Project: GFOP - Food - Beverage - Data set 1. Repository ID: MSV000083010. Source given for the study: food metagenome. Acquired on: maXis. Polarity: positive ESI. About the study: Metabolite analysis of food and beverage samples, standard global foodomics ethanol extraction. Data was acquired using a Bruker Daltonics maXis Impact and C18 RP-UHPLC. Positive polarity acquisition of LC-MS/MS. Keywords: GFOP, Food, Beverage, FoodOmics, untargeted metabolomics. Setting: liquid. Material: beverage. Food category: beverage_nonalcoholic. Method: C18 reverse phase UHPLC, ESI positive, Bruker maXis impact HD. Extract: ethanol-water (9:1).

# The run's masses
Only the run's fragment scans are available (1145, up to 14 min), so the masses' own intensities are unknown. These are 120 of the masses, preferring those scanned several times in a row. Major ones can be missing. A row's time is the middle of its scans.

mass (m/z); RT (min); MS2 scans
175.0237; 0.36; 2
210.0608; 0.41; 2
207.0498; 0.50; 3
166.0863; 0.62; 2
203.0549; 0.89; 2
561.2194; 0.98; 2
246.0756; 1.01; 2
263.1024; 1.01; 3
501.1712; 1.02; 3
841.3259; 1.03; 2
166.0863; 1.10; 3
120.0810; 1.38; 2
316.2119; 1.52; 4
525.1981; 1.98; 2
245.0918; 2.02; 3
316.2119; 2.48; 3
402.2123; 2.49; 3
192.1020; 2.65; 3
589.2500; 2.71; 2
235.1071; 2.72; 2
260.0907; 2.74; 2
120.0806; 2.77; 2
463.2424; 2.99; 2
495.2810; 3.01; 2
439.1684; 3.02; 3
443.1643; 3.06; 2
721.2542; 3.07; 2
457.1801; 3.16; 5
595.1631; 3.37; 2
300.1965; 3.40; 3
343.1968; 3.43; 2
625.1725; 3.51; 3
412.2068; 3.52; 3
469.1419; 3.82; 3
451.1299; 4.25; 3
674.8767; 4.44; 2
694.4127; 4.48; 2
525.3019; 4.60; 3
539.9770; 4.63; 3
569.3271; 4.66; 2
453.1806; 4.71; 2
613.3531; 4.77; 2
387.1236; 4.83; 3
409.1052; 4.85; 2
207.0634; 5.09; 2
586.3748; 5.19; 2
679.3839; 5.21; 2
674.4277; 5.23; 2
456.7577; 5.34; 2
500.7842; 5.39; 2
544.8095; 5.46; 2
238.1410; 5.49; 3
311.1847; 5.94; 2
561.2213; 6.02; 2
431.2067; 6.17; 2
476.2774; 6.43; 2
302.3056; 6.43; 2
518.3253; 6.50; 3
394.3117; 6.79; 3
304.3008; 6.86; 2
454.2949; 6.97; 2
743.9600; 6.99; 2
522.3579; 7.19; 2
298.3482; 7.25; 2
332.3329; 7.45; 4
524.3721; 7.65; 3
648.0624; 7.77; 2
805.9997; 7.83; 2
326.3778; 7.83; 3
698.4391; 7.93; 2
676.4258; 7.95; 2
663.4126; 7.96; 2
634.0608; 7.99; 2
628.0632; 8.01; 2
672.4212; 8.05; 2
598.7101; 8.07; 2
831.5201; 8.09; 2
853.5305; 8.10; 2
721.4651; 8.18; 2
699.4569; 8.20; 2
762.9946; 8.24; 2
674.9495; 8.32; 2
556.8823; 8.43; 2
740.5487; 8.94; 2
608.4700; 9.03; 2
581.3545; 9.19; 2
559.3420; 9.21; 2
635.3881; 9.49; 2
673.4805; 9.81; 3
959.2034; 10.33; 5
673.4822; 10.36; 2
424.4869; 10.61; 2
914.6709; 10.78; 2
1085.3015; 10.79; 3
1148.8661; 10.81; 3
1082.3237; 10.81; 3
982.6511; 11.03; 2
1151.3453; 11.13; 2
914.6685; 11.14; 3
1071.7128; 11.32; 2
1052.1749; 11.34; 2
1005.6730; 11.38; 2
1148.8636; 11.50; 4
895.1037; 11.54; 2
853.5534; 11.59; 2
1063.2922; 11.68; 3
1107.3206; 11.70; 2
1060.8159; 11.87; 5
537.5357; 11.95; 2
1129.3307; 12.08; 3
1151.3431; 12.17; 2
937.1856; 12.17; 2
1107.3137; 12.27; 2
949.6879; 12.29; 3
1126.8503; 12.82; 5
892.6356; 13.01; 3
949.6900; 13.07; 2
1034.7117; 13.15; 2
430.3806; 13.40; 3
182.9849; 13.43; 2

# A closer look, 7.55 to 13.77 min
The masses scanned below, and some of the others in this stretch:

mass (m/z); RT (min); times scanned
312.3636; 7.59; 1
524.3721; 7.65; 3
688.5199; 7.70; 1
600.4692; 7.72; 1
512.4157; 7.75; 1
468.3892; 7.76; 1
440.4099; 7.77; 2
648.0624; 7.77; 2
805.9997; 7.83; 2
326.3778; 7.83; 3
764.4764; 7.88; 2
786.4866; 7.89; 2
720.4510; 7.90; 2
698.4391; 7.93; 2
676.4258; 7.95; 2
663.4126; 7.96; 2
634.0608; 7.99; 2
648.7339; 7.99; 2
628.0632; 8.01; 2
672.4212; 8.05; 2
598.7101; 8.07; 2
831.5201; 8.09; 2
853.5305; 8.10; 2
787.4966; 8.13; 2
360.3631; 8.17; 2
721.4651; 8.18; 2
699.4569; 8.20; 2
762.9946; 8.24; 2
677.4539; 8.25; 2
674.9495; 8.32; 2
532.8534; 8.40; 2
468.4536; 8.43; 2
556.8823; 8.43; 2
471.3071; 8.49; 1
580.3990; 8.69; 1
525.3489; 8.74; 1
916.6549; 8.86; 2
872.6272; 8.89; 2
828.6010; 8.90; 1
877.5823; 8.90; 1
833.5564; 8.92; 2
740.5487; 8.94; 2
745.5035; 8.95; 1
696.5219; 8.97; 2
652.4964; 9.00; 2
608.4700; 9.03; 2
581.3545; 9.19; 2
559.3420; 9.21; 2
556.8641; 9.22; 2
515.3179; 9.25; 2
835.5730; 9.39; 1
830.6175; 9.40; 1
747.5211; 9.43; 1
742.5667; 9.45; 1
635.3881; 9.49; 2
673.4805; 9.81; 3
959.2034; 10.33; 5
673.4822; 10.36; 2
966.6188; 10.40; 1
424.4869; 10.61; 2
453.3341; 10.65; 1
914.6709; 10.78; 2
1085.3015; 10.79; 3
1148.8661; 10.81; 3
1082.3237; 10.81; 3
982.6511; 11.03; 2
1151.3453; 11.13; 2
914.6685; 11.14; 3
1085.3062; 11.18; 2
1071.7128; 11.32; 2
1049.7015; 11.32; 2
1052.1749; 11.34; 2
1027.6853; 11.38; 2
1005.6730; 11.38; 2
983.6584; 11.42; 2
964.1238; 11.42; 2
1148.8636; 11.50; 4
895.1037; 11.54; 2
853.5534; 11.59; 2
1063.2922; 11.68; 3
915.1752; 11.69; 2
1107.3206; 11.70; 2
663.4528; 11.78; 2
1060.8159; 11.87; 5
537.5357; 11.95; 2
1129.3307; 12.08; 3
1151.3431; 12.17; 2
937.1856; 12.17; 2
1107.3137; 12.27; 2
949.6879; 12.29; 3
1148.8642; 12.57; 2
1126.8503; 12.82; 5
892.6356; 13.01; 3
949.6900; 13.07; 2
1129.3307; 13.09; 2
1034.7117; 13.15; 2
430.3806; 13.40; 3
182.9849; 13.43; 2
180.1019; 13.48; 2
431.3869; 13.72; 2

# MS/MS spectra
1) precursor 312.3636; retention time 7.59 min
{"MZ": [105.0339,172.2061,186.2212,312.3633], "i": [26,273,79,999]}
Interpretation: The ion is C21H46N+. Likely class: Organonitrogen compounds.
Ranked candidates: decyl-dimethyl-(7-methyloctyl)azanium, CCCCCCCCCC[N+](C)(C)CCCCCCC(C)C as [M]+: 11% | N-Methyldidecylamine, CCCCCCCCCCN(C)CCCCCCCCCC as [M+H]+: 6% | something else: 83%
Assigned peaks: 172.2061 C11H26N+ | 186.2212 C12H28N+ | 312.3633 C21H46N+ precursor

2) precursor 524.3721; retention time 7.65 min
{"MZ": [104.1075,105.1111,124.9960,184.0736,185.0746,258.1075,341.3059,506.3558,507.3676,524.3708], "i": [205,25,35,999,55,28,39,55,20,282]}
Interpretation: Tentative composition C26H55NO7P+. A better scan would help confirm this.
Assigned peaks: 104.1075 C5H14NO+ | 184.0736 C5H15NO4P+ | 506.3558 C26H53NO6P+ (H2O lost) | 524.3708 C26H55NO7P+ precursor

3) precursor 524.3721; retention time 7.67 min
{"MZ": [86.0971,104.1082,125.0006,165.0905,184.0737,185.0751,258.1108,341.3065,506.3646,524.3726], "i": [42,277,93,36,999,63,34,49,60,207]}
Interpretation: Tentative composition C26H55NO7P+. A better scan would help confirm this.
Assigned peaks: 86.0971 C5H12N+ | 104.1082 C5H14NO+ | 125.0006 C2H6O4P+ | 341.3065 C21H41O3+ | 506.3646 C26H53NO6P+ (H2O lost) | 524.3726 C26H55NO7P+ precursor

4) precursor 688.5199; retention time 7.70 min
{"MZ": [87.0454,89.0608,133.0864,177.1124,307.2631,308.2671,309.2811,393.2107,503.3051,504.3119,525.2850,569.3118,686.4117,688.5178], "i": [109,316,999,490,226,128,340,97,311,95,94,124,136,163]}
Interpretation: Tentative composition C34H74NO12+.
Ranked candidates for C34H70O12 [M+NH4]+: CCCCCCCCCCCCOCCOCCOCCOCCOCCOCCOCCOCCOCCOCCOCCO: 23% | something else: 77%
Assigned peaks: 87.0454 C4H7O2+ | 89.0608 C4H9O2+ | 307.2631 C20H35O2+ | 309.2811 C20H37O2+ | 503.3051 C22H47O12+ | 688.5178 C34H74NO12+ precursor

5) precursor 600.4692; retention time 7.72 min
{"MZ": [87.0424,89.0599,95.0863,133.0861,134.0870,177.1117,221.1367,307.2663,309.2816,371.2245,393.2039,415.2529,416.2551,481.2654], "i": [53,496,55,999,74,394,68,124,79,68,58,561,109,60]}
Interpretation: [M+NH4]+ of C30H62O10; probably Polidocanol, CCCCCCCCCCCCOCCOCCOCCOCCOCCOCCOCCOCCOCCO or a near isomer. Likely class: Organooxygen compounds.
Assigned peaks: 87.0424 C4H7O2+ | 89.0599 C4H9O2+ | 95.0863 C7H11+ | 221.1367 C10H21O5+ | 307.2663 C20H35O2+ | 309.2816 C20H37O2+ | 371.2245 C16H35O9+ | 415.2529 C18H39O10+

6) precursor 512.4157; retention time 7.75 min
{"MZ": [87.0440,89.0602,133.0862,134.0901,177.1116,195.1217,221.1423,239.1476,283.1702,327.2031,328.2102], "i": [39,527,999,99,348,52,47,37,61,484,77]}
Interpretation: Likely formula C26H54O8 ([M+NH4]+, ion C26H58NO8+). Likely class: Organooxygen compounds.
Ranked candidates for C26H54O8 [M+NH4]+: Dodecylheptaglycol, CCCCCCCCCCCCOCCOCCOCCOCCOCCOCCOCCO: 38% | CCCCCCCCCCC(C)OCCOCCOCCOCCOCCOCCOCCO (in silico): 4% | CCCCCCCC(CCCC)OCCOCCOCCOCCOCCOCCOCCO: 4% | something else: 54%
Assigned peaks: 89.0602 C4H9O2+ | 195.1217 C8H19O5+ | 327.2031 C14H31O8+

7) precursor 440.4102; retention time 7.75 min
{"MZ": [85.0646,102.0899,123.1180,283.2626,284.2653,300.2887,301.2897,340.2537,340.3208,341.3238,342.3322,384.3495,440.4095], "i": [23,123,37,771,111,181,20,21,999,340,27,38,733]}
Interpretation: Likely formula C27H53NO3 ([M+H]+, ion C27H54NO3+).
Ranked candidates for C27H53NO3 [M+H]+: CCCCCCCCCCCCCCCC(=O)OCCN1C(C)(C)CC(O)CC1(C)C (in silico): 20% | something else: 80%
Assigned peaks: 102.0899 C5H12NO+ | 283.2626 C18H35O2+ | 300.2887 C18H38NO2+ | 340.3208 C21H42NO2+ | 440.4095 C27H54NO3+ precursor

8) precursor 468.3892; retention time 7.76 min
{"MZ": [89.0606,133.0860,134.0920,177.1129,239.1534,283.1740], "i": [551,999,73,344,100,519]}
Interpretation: Likely formula C24H50O7 ([M+NH4]+, ion C24H54NO7+). Likely class: Organooxygen compounds.
Ranked candidates for C24H50O7 [M+NH4]+: Hexaethylene glycol monododecyl ether, CCCCCCCCCCCCOCCOCCOCCOCCOCCOCCO: 14% | CCCCCCCCCCC(C)OCCOCCOCCOCCOCCOCCO (in silico): 10% | CC(C)CC(C)CC(CC(C)C)OCCOCCOCCOCCOCCOCCO: 5% | something else: 71%
Assigned peaks: 283.1740 C12H27O7+

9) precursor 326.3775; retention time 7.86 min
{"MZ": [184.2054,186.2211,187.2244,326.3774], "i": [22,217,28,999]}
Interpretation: Didecyl-dimethylammonium, CCCCCCCCCC[N+](C)(C)CCCCCCCCCC or a close isomer (C22H48N, [M]+). Likely class: Organonitrogen compounds.
Assigned peaks: 184.2054 C12H26N+ | 186.2211 C12H28N+ | 326.3774 C22H48N+ precursor

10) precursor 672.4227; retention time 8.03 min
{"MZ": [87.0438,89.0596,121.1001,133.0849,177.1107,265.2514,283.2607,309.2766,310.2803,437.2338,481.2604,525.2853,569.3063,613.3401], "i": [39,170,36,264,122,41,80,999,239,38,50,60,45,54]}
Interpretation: Probably PC 25:1;O, C33H64NO9P, as [M+Na]+. A better scan would help confirm this.
Assigned peaks: 283.2607 C18H35O2+ | 481.2604 C22H42O9P+

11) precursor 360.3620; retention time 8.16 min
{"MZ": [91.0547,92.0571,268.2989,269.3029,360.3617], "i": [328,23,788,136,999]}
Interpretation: Cetalkonium, CCCCCCCCCCCCCCCC[N+](C)(C)Cc1ccccc1 or a close isomer (C25H46N, [M]+). Likely class: Benzene and substituted derivatives.
Assigned peaks: 91.0547 C7H7+ | 268.2989 C18H38N+ (C7H8 lost) | 360.3617 C25H46N+ precursor

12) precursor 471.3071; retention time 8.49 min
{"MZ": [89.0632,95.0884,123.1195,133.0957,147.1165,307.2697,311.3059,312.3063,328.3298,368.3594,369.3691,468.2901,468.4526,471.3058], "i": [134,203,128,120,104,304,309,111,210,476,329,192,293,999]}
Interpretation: Tentative composition C27H44NaO5+. A better scan would help confirm this. Much of the strong signal is not assigned to this ion.

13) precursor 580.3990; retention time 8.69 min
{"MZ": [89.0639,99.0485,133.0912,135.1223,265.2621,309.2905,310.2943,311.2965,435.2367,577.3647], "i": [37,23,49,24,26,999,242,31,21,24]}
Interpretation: Tentative composition C29H59NO8P+. A better scan would help confirm this.

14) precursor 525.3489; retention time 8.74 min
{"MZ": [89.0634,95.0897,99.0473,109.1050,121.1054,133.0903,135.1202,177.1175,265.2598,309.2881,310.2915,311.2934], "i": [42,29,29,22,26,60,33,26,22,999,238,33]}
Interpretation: Tentative composition C26H50N2NaO7+. Another ion of the same compound would help confirm this.

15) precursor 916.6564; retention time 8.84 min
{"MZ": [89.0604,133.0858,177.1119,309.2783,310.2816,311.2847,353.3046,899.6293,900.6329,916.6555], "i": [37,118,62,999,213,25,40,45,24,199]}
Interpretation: [M+NH4]+ of C46H90O16; a weak lead is CCCCCCCCC=CCCCCCCCC(=O)OCCOCCOCCOCCOCCOCCOCCOCCOCCOCCOCCOCCOCCOCCO or something close to it.
Assigned peaks: 309.2783 C20H37O2+ | 899.6293 C46H91O16+ (NH3 lost) | 916.6555 C46H94NO16+ precursor

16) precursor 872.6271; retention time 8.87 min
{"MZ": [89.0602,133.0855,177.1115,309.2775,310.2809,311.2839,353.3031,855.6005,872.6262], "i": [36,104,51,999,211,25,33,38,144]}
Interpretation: Tentative composition C44H90NO15+.
Ranked candidates for C44H86O15 [M+NH4]+: CCCCCCCCC=CCCCCCCCC(=O)OCCOCCOCCOCCOCCOCCOCCOCCOCCOCCOCCOCCOCCO (in silico): 22% | something else: 78%
Assigned peaks: 309.2775 C20H37O2+ | 872.6262 C44H90NO15+ precursor

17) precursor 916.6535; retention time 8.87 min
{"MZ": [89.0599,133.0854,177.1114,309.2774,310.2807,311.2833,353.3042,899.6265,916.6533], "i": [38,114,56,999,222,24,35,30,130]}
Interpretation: [M+NH4]+ of C46H90O16; a weak lead is CCCCCCCCC=CCCCCCCCC(=O)OCCOCCOCCOCCOCCOCCOCCOCCOCCOCCOCCOCCOCCOCCO or something close to it.
Assigned peaks: 309.2774 C20H37O2+ | 916.6533 C46H94NO16+ precursor

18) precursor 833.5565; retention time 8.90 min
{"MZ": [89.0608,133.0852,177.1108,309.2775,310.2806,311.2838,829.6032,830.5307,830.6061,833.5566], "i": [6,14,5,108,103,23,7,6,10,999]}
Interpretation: The ion is C42H82NaO14+. Another ion of the same compound would help confirm this.

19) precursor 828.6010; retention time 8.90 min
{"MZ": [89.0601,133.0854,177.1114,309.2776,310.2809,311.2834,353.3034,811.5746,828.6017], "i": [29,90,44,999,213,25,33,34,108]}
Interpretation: [M+NH4]+ of C42H82O14; a weak lead is CCCCCCCCC=CCCCCCCCC(=O)OCCOCCOCCOCCOCCOCCOCCOCCOCCOCCOCCOCCO or something close to it.
Assigned peaks: 309.2776 C20H37O2+ | 828.6017 C42H86NO14+ precursor

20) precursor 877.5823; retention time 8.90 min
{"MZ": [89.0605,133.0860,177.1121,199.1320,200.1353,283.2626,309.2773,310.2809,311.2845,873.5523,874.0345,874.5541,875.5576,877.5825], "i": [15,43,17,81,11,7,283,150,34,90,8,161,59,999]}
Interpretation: Tentative composition C44H86NaO15+. Another ion of the same compound would help confirm this.

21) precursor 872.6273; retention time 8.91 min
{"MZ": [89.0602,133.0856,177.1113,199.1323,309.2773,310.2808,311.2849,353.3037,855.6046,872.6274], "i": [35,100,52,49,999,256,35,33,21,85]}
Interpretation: Tentative composition C44H90NO15+.
Ranked candidates for C44H86O15 [M+NH4]+: CCCCCCCCC=CCCCCCCCC(=O)OCCOCCOCCOCCOCCOCCOCCOCCOCCOCCOCCOCCOCCO (in silico): 22% | something else: 78%
Assigned peaks: 199.1323 C11H19O3+ | 309.2773 C20H37O2+ | 872.6274 C44H90NO15+ precursor

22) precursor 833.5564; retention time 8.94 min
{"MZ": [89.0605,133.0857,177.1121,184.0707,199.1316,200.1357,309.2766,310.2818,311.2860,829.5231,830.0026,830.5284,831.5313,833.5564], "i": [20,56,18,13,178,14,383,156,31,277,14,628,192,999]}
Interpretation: Comes out with scan 19, and the two masses fit one molecule, C42H82O14, as [M+NH4]+ there and [M+Na]+ here. So this ion is probably C42H82NaO14+.

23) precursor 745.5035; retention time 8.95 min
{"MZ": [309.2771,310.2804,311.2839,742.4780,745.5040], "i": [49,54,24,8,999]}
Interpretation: The ion is C38H74NaO12+. Another ion of the same compound would help confirm this.

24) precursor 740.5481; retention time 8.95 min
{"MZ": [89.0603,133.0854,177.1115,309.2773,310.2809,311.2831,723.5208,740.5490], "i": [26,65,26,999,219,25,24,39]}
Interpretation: Likely formula C38H74O12 ([M+NH4]+, ion C38H78NO12+). Likely class: Fatty Acyls.
Ranked candidates for C38H74O12 [M+NH4]+: CCCCCCCCC=CCCCCCCCC(=O)OCCOCCOCCOCCOCCOCCOCCOCCOCCOCCO (in silico): 22% | something else: 78%
Assigned peaks: 309.2773 C20H37O2+ | 740.5490 C38H78NO12+ precursor

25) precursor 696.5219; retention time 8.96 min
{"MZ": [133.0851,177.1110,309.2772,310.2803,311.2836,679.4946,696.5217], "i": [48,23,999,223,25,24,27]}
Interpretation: [M+NH4]+ of C36H70O11; a weak lead is CCCCCCCCC=CCCCCCCCC(=O)OCCOCCOCCOCCOCCOCCOCCOCCOCCO or something close to it.
Assigned peaks: 309.2772 C20H37O2+ | 696.5217 C36H74NO11+ precursor

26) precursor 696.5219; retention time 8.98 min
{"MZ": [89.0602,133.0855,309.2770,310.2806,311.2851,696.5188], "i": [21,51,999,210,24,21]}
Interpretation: [M+NH4]+ of C36H70O11; a weak lead is CCCCCCCCC=CCCCCCCCC(=O)OCCOCCOCCOCCOCCOCCOCCOCCOCCO or something close to it.
Assigned peaks: 309.2770 C20H37O2+ | 696.5188 C36H74NO11+ precursor

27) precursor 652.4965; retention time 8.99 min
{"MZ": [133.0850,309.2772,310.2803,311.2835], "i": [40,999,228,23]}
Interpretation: [M+NH4]+ of C34H66O10; a weak lead is CCCCCCCCC=CCCCCCCCC(=O)OCCOCCOCCOCCOCCOCCOCCOCCO or something close to it. Likely class: Fatty Acyls.
Assigned peaks: 309.2772 C20H37O2+

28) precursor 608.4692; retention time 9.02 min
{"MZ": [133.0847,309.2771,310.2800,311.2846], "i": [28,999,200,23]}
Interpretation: Likely formula C32H62O9 ([M+NH4]+, ion C32H66NO9+). Likely class: Fatty Acyls.
Ranked candidates for C32H62O9 [M+NH4]+: CCCCCCCCC=CCCCCCCCC(=O)OCCOCCOCCOCCOCCOCCOCCO (in silico): 17% | something else: 83%
Assigned peaks: 309.2771 C20H37O2+

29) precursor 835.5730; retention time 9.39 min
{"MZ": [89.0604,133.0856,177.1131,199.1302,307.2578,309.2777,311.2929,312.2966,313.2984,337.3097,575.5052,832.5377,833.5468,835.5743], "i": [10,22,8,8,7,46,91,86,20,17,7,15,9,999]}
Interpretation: [M+Na]+ of C42H84O14; a weak lead is CCCCCCCCCCCCCCCCCC(=O)OCCOCCOCCOCCOCCOCCOCCOCCOCCOCCOCCOCCO or something close to it. Likely class: Fatty Acyls. Another ion of the same compound would help confirm this.
Assigned peaks: 89.0604 C4H9O2+ | 199.1302 C9H20NaO3+ | 307.2578 C18H36NaO2+ | 311.2929 C20H39O2+ | 575.5052 C35H68NaO4+ | 835.5743 C42H84NaO14+ precursor

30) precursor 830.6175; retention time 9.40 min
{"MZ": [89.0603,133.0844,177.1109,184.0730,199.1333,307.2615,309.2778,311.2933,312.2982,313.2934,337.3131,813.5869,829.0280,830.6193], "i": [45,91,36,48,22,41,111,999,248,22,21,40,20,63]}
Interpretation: Comes out with scan 29, and the two masses fit one molecule, C42H84O14, as [M+Na]+ there and [M+NH4]+ here. [M+NH4]+ of C42H84O14; probably CCCCCCCCCCCCCCCCCC(=O)OCCOCCOCCOCCOCCOCCOCCOCCOCCOCCOCCOCCO or a near isomer. Likely class: Fatty Acyls.
Assigned peaks: 89.0603 C4H9O2+ | 307.2615 C20H35O2+ | 309.2778 C20H37O2+ | 311.2933 C20H39O2+ | 830.6193 C42H88NO14+ precursor

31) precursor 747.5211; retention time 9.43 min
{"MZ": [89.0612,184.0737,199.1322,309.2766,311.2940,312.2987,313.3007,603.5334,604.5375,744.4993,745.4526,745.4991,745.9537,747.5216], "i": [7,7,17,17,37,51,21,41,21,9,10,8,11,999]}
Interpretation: Tentative composition C40H76O10P+. A better scan would help confirm this.
Assigned peaks: 199.1322 C11H19O3+ | 309.2766 C20H37O2+ | 311.2940 C20H39O2+ | 747.5216 C40H76O10P+ precursor

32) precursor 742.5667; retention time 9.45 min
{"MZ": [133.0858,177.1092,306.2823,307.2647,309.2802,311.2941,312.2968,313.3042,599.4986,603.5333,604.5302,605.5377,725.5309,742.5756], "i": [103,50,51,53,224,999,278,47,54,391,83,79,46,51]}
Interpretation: [M+NH4]+ of C38H76O12; a weak lead is CCCCCCCCCCCCCCCCCC(=O)OCCOCCOCCOCCOCCOCCOCCOCCOCCOCCO or something close to it. Likely class: Fatty Acyls.
Assigned peaks: 306.2823 C20H36NO+ | 307.2647 C20H35O2+ | 309.2802 C20H37O2+ | 311.2941 C20H39O2+ | 742.5756 C38H80NO12+ precursor

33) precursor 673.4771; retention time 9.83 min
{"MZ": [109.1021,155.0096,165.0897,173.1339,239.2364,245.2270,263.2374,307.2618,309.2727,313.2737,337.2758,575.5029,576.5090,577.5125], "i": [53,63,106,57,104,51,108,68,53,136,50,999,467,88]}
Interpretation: Likely formula C37H69O8P ([M+H]+, ion C37H70O8P+). Likely class: Glycerophospholipids.
Assigned peaks: 109.1021 C8H13+ | 155.0096 C3H8O5P+ | 165.0897 C10H13O2+ | 173.1339 C13H17+ | 239.2364 C16H31O+ | 245.2270 C18H29+ | 263.2374 C18H31O+ | 307.2618 C20H35O2+ | 313.2737 C19H37O3+ | 337.2758 C21H37O3+ | 575.5029 C37H67O4+ (H3PO4 lost)

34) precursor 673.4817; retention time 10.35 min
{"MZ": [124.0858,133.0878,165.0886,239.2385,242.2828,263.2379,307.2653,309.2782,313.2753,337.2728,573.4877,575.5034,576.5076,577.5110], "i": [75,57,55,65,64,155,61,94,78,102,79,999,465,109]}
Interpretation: Likely formula C37H69O8P ([M+H]+, ion C37H70O8P+). Likely class: Glycerophospholipids.
Assigned peaks: 239.2385 C16H31O+ | 263.2379 C18H31O+ | 307.2653 C20H35O2+ | 309.2782 C20H37O2+ | 313.2753 C19H37O3+ | 337.2728 C21H37O3+ | 573.4877 C37H65O4+ | 575.5034 C37H67O4+ (H3PO4 lost)

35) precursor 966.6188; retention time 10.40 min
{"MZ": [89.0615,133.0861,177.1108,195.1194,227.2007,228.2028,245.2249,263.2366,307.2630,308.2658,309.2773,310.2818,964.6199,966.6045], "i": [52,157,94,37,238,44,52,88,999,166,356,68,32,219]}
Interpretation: Tentative composition C56H90NO8P2+. Another ion of the same compound would help confirm this.
Assigned peaks: 227.2007 C14H27O2+ | 245.2249 C18H29+ | 263.2366 C18H31O+ | 307.2630 C20H35O2+ | 309.2773 C20H37O2+ | 966.6045 C56H90NO8P2+ precursor

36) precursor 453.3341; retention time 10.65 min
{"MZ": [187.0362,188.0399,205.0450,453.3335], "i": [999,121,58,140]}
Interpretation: Tentative composition C28H46NaO3+.
Ranked candidates for C28H46O3 [M+Na]+: Cc1c(O)cc2c(c1C=O)OC(C)(CCCC(C)CCCC(C)CCCC(C)C)CC2: 11% | Cc1cc(O)c(C=O)c2c1OC(C)(CCCC(C)CCCC(C)CCCC(C)C)CC2: 10% | CC(=O)c1c(O)ccc2c1OC(C)(CCCC(C)CCCC(C)CCCC(C)C)CC2: 6% | CC(=O)c1cc2c(cc1O)OC(C)(CCCC(C)CCCC(C)CCCC(C)C)CC2: 4% | something else: 69%
Assigned peaks: 187.0362 C9H8NaO3+ | 453.3335 C28H46NaO3+ precursor

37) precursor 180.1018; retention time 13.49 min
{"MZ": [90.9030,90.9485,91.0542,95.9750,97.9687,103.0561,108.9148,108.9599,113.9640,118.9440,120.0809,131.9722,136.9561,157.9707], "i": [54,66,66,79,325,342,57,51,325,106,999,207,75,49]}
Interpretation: Likely formula C10H13NO2 ([M+H]+, ion C10H14NO2+).
Ranked candidates for C10H13NO2 [M+H]+: Methyl l-phenylalaninate, COC(=O)C(N)Cc1ccccc1: 21% | N-(1-hydroxy-2-phenylethyl)acetamide, CC(=O)NC(O)Cc1ccccc1: 3% | something else: 76%
Assigned peaks: 91.0542 C7H7+ (C3H7NO2 lost) | 103.0561 C8H7+ (C2H7NO2 lost) | 120.0809 C8H10N+ (C2H4O2 lost)

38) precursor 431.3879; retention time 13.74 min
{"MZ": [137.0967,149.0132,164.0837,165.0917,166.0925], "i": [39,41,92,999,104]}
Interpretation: alpha-Tocopherol, Cc1c(C)c2c(c(C)c1O)CCC(C)(CCCC(C)CCCC(C)CCCC(C)C)O2 or a close isomer (C29H50O2, [M+H]+). Likely class: Prenol lipids.
Assigned peaks: 165.0917 C10H13O2+

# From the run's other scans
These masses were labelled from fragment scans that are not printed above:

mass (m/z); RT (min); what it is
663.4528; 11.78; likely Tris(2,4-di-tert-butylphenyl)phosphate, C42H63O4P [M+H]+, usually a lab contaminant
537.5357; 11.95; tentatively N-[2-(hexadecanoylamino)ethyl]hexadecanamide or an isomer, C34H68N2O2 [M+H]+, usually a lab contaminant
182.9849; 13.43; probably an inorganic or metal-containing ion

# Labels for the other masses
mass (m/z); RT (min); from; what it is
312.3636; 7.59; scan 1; C21H46N+
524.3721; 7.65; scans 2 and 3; tentatively C26H55NO7P+
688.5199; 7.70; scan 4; tentatively C34H74NO12+
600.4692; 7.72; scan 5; likely Polidocanol or an isomer, C30H62O10 [M+NH4]+, usually a lab contaminant
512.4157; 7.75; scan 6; probably C26H54O8 [M+NH4]+
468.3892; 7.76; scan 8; probably C24H50O7 [M+NH4]+
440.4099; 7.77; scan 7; probably C27H53NO3 [M+H]+
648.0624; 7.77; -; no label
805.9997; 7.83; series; likely an ethoxylated polymer, in a series 44.026 Da apart in neutral mass
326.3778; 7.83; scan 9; Didecyl-dimethylammonium or an isomer, C22H48N [M]+, usually a lab contaminant
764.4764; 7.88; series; likely an ethoxylated polymer, in a series 44.026 Da apart in neutral mass
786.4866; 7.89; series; likely an ethoxylated polymer, in a series 44.026 Da apart in neutral mass
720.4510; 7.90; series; likely an ethoxylated polymer, in a series 44.026 Da apart in neutral mass
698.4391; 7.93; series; likely an ethoxylated polymer, in a series 44.026 Da apart in neutral mass
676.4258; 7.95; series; likely an ethoxylated polymer, in a series 44.026 Da apart in neutral mass
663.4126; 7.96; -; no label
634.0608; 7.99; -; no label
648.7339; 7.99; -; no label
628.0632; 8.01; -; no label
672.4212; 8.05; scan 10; likely PC 25:1;O, C33H64NO9P [M+Na]+
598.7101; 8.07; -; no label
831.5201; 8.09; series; likely an ethoxylated polymer, in a series 44.026 Da apart in neutral mass
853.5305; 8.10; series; likely an ethoxylated polymer, in a series 44.026 Da apart in neutral mass
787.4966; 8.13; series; likely an ethoxylated polymer, in a series 44.026 Da apart in neutral mass
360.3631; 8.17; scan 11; Cetalkonium or an isomer, C25H46N [M]+, usually a lab contaminant
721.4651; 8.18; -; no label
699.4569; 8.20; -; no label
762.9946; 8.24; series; likely an ethoxylated polymer, in a series 44.026 Da apart in neutral mass
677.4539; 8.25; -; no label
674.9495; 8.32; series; likely an ethoxylated polymer, in a series 44.026 Da apart in neutral mass
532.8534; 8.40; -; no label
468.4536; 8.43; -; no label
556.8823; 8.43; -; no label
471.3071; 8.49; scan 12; tentatively C27H44NaO5+ (the spectrum may be mixed)
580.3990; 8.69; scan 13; tentatively C29H59NO8P+
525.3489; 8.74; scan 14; tentatively C26H50N2NaO7+
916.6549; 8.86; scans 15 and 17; tentatively CCCCCCCCC=CCCCCCCCC(=O)OCCOCCOCCOCCOCCOCCOCCOCCOCCOCCOCCOCCOCCOCCO or an isomer, C46H90O16 [M+NH4]+, usually a lab contaminant
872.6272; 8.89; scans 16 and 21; tentatively C44H90NO15+
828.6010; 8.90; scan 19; tentatively CCCCCCCCC=CCCCCCCCC(=O)OCCOCCOCCOCCOCCOCCOCCOCCOCCOCCOCCOCCO or an isomer, C42H82O14 [M+NH4]+, usually a lab contaminant
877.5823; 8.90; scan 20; tentatively C44H86NaO15+
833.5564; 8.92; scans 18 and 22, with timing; probably [M+Na]+ of the molecule that gives 828.6010 (C42H82O14), usually a lab contaminant
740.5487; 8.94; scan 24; probably C38H74O12 [M+NH4]+
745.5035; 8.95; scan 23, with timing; probably [M+Na]+ of the molecule that gives 740.5487 (C38H74O12)
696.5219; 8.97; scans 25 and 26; tentatively CCCCCCCCC=CCCCCCCCC(=O)OCCOCCOCCOCCOCCOCCOCCOCCOCCO or an isomer, C36H70O11 [M+NH4]+, usually a lab contaminant
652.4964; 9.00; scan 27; tentatively CCCCCCCCC=CCCCCCCCC(=O)OCCOCCOCCOCCOCCOCCOCCOCCO or an isomer, C34H66O10 [M+NH4]+, usually a lab contaminant
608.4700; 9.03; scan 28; probably C32H62O9 [M+NH4]+
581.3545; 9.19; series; likely an ethoxylated polymer, in a series 44.026 Da apart in neutral mass
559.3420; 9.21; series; likely an ethoxylated polymer, in a series 44.026 Da apart in neutral mass
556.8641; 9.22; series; likely an ethoxylated polymer, in a series 44.026 Da apart in neutral mass
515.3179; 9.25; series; likely an ethoxylated polymer, in a series 44.026 Da apart in neutral mass
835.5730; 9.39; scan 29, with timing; probably [M+Na]+ of the molecule that gives 830.6175 (C42H84O14), usually a lab contaminant
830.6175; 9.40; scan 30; likely CCCCCCCCCCCCCCCCCC(=O)OCCOCCOCCOCCOCCOCCOCCOCCOCCOCCOCCOCCO or an isomer, C42H84O14 [M+NH4]+, usually a lab contaminant
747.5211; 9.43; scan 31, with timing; tentatively C40H76O10P+, though it may just be [M+Na]+ of the molecule that gives 742.5667 (C38H76O12), usually a lab contaminant
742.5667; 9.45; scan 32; tentatively CCCCCCCCCCCCCCCCCC(=O)OCCOCCOCCOCCOCCOCCOCCOCCOCCOCCO or an isomer, C38H76O12 [M+NH4]+, usually a lab contaminant
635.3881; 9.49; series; likely an ethoxylated polymer, in a series 44.026 Da apart in neutral mass
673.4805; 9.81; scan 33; probably C37H69O8P [M+H]+
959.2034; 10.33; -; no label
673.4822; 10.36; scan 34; probably C37H69O8P [M+H]+
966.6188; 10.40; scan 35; tentatively C56H90NO8P2+
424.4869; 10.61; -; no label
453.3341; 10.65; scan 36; tentatively C28H46NaO3+
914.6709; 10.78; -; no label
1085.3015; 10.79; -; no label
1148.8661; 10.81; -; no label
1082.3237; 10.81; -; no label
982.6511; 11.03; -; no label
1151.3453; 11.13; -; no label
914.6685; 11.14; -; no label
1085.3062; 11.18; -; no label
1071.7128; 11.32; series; likely an ethoxylated polymer, in a series 44.026 Da apart in neutral mass
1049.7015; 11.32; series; likely an ethoxylated polymer, in a series 44.026 Da apart in neutral mass
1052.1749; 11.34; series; likely an ethoxylated polymer, in a series 44.026 Da apart in neutral mass
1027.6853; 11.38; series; likely an ethoxylated polymer, in a series 44.026 Da apart in neutral mass
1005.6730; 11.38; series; likely an ethoxylated polymer, in a series 44.026 Da apart in neutral mass
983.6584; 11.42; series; likely an ethoxylated polymer, in a series 44.026 Da apart in neutral mass
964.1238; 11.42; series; likely an ethoxylated polymer, in a series 44.026 Da apart in neutral mass
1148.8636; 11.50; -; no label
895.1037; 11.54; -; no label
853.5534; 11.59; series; likely an ethoxylated polymer, in a series 44.026 Da apart in neutral mass
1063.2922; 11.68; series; likely an ethoxylated polymer, in a series 44.026 Da apart in neutral mass
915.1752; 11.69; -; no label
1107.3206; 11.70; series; likely an ethoxylated polymer, in a series 44.026 Da apart in neutral mass
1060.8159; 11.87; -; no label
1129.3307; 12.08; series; likely an ethoxylated polymer, in a series 44.026 Da apart in neutral mass
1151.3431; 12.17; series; likely an ethoxylated polymer, in a series 44.026 Da apart in neutral mass
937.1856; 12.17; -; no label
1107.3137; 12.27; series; likely an ethoxylated polymer, in a series 44.026 Da apart in neutral mass
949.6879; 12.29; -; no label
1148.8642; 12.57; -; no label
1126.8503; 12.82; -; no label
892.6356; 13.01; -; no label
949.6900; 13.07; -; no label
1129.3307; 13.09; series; likely an ethoxylated polymer, in a series 44.026 Da apart in neutral mass
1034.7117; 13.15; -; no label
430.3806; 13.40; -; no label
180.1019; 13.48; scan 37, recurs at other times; probably C10H13NO2 [M+H]+ (perhaps background, or a peak's tail)
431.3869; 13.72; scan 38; alpha-Tocopherol or an isomer, C29H50O2 [M+H]+

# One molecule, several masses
- At 8.90 min, 2 masses probably come from one molecule, tentatively CCCCCCCCC=CCCCCCCCC(=O)OCCOCCOCCOCCOCCOCCOCCOCCOCCOCCOCCOCCO or an isomer (C42H82O14), usually a lab contaminant: 828.6010 [M+NH4]+ and 833.5564 [M+Na]+.
- At 8.94 min, 2 masses probably come from one molecule, C38H74O12: 740.5487 [M+NH4]+ and 745.5035 [M+Na]+.
- At 9.40 min, 2 masses probably come from one molecule, likely CCCCCCCCCCCCCCCCCC(=O)OCCOCCOCCOCCOCCOCCOCCOCCOCCOCCOCCOCCO or an isomer (C42H84O14), usually a lab contaminant: 830.6175 [M+NH4]+ and 835.5730 [M+Na]+.